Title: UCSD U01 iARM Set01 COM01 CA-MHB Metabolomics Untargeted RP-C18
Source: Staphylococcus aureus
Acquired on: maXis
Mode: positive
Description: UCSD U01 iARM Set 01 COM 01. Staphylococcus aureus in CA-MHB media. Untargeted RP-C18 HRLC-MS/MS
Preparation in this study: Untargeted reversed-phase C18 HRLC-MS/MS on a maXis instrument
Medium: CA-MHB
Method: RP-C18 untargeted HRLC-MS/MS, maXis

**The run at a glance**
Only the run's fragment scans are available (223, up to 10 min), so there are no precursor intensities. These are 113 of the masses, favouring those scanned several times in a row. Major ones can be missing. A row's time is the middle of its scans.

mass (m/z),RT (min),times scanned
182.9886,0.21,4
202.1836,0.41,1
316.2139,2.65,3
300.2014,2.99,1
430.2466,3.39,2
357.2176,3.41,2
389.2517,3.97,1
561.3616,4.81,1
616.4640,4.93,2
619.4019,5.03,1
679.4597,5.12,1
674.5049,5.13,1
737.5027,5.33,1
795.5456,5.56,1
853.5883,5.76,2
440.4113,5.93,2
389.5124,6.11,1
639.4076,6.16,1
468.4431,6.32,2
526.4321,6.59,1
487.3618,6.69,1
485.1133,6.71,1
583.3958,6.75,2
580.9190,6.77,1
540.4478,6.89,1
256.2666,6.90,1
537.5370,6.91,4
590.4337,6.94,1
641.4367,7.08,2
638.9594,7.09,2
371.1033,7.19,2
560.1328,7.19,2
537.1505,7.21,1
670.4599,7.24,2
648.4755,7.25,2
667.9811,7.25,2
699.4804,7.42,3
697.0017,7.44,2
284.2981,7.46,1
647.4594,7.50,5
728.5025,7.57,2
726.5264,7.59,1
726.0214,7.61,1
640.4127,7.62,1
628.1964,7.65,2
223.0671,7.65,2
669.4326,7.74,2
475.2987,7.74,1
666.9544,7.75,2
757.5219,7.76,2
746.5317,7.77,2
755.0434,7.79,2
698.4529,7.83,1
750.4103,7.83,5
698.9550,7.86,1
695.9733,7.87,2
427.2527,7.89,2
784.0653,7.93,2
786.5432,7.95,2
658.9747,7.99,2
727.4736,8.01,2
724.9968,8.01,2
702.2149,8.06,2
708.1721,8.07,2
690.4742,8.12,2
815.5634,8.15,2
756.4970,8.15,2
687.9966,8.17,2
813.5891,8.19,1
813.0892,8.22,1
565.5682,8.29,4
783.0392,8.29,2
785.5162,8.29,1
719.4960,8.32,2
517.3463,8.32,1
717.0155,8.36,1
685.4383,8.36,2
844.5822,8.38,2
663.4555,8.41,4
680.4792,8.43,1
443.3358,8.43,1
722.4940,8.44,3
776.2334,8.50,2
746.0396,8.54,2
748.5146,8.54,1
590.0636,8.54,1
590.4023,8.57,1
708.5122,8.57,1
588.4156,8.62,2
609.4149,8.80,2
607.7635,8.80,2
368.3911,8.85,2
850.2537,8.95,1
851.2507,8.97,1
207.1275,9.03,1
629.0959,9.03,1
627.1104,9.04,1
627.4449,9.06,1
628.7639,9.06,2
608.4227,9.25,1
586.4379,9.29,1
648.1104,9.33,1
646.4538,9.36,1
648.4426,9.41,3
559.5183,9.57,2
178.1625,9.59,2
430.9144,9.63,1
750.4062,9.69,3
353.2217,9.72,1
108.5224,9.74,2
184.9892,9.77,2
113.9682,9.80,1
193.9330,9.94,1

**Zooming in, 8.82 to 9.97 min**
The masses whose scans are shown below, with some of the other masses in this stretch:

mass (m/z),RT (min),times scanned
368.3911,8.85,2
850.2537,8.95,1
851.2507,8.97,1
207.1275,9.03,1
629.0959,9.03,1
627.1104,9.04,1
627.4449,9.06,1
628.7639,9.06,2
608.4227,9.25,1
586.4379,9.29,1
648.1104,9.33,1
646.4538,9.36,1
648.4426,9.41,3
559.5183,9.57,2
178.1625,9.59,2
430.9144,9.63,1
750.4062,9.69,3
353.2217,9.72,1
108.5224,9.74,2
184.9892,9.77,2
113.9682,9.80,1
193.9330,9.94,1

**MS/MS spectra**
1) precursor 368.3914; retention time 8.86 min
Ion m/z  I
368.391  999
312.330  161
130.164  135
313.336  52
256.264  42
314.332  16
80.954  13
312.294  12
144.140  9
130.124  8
Ion formula probably C24H50NO+. This scan alone may not settle the call.

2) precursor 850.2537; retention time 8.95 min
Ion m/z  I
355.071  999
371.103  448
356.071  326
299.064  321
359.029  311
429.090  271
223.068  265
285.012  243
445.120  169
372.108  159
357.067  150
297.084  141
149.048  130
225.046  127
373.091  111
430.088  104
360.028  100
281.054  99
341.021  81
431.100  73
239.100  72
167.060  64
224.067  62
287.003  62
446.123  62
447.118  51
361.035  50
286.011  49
Likely siloxane background ion. Estimated probability 0.95.

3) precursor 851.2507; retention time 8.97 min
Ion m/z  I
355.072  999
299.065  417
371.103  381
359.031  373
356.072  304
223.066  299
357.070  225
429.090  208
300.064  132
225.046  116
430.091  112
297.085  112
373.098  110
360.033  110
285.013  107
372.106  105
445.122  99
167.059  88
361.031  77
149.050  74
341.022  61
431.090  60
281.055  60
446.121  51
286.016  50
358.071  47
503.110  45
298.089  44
Likely siloxane background ion. Estimated probability 0.95.

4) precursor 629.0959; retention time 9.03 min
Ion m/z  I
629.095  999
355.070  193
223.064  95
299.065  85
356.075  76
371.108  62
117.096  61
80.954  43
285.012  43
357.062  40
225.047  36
Likely siloxane background ion. This scan alone may not settle the call. Estimated probability 0.93.

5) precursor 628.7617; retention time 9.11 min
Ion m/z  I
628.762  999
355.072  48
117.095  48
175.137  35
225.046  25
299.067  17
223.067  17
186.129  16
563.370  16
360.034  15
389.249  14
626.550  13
Likely siloxane background ion. This scan alone may not settle the call. Estimated probability 0.93.

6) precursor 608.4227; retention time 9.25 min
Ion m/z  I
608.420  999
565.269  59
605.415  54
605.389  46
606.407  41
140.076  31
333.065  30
Ion formula probably C36H60NNaO3P+. Another ion of the same compound would help confirm this.

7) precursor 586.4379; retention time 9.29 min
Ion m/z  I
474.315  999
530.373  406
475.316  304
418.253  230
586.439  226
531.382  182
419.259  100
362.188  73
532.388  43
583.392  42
Ion C36H61NO3P+, likely [M+H]+ of C36H60NO3P; structure open. Estimated probability 0.81. Likely class: Benzene and substituted derivatives.
Fragment ions:
- 362.188 C20H29NO3P+
- 418.253 C24H37NO3P+ (loss of C12H24)
- 474.315 C28H45NO3P+ (loss of C8H16)
- 530.373 C32H53NO3P+ (loss of C4H8)
- 532.388 C32H55NO3P+ (loss of C4H6)
- 586.439 C36H61NO3P+ (precursor)
Chance of each structure for C36H60NO3P [M+H]+:
- CCCCN(CCCC)P(=O)(Oc1ccc(C(C)(C)C)cc1C(C)(C)C)Oc1ccc(C(C)(C)C)cc1C(C)(C)C (in silico): 0.11
- CC(C)(C)c1cc(C(C)(C)C)c(OP(N)(=O)Oc2c(C(C)(C)C)cc(C(C)(C)C)cc2C(C)(C)C)c(C(C)(C)C)c1 (in silico): 0.03
- other: 0.86

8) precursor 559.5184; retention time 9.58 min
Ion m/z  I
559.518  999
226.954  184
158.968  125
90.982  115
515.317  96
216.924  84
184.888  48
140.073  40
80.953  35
Likely inorganic or metal-containing ion. Estimated probability 0.80.

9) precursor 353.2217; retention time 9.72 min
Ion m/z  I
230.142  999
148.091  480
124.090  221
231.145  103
Probably not a sample metabolite as such: magnesium adduct ion, MgC13H35N3O4S+. This scan alone may not settle the call. Estimated probability 0.64.

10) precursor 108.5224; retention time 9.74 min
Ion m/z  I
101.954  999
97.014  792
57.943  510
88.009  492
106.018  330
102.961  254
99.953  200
Likely inorganic or metal-containing ion. This scan alone may not settle the call. Estimated probability 0.78.

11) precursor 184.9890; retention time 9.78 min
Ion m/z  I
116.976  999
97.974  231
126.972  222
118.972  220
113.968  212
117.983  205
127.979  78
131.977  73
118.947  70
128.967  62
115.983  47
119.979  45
Likely inorganic or metal-containing ion. Estimated probability 0.80.

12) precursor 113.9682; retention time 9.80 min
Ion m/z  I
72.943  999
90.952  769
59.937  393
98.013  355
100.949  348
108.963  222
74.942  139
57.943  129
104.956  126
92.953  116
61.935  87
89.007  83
Likely inorganic or metal-containing ion. Estimated probability 0.80.

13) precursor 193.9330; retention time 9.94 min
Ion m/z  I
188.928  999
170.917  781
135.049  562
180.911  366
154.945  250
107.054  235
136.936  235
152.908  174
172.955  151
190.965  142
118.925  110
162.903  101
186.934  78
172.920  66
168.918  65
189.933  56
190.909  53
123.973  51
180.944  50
Likely inorganic or metal-containing ion. Estimated probability 0.80.

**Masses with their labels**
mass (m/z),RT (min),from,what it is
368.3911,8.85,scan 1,tentatively C24H50NO+
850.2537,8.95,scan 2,probably a siloxane background ion
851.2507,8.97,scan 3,probably a siloxane background ion
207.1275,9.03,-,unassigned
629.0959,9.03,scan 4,probably a siloxane background ion
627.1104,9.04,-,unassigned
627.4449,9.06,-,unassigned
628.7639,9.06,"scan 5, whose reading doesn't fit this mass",unassigned
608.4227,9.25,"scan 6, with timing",probably [M+Na]+ of the molecule that gives 586.4379 (C36H60NO3P)
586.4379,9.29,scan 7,probably C36H60NO3P [M+H]+
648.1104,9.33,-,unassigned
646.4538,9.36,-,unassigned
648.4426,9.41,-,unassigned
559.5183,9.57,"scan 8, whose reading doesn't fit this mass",unassigned
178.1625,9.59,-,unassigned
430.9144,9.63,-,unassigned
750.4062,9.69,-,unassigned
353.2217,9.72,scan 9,probably a magnesium adduct ion
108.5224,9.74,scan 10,probably an inorganic or metal-containing ion
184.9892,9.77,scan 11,probably an inorganic or metal-containing ion
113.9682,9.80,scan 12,probably an inorganic or metal-containing ion
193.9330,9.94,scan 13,probably an inorganic or metal-containing ion

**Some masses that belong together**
- At 9.29 min, 2 masses probably come from one molecule, C36H60NO3P: 586.4379 [M+H]+ and 608.4227 [M+Na]+.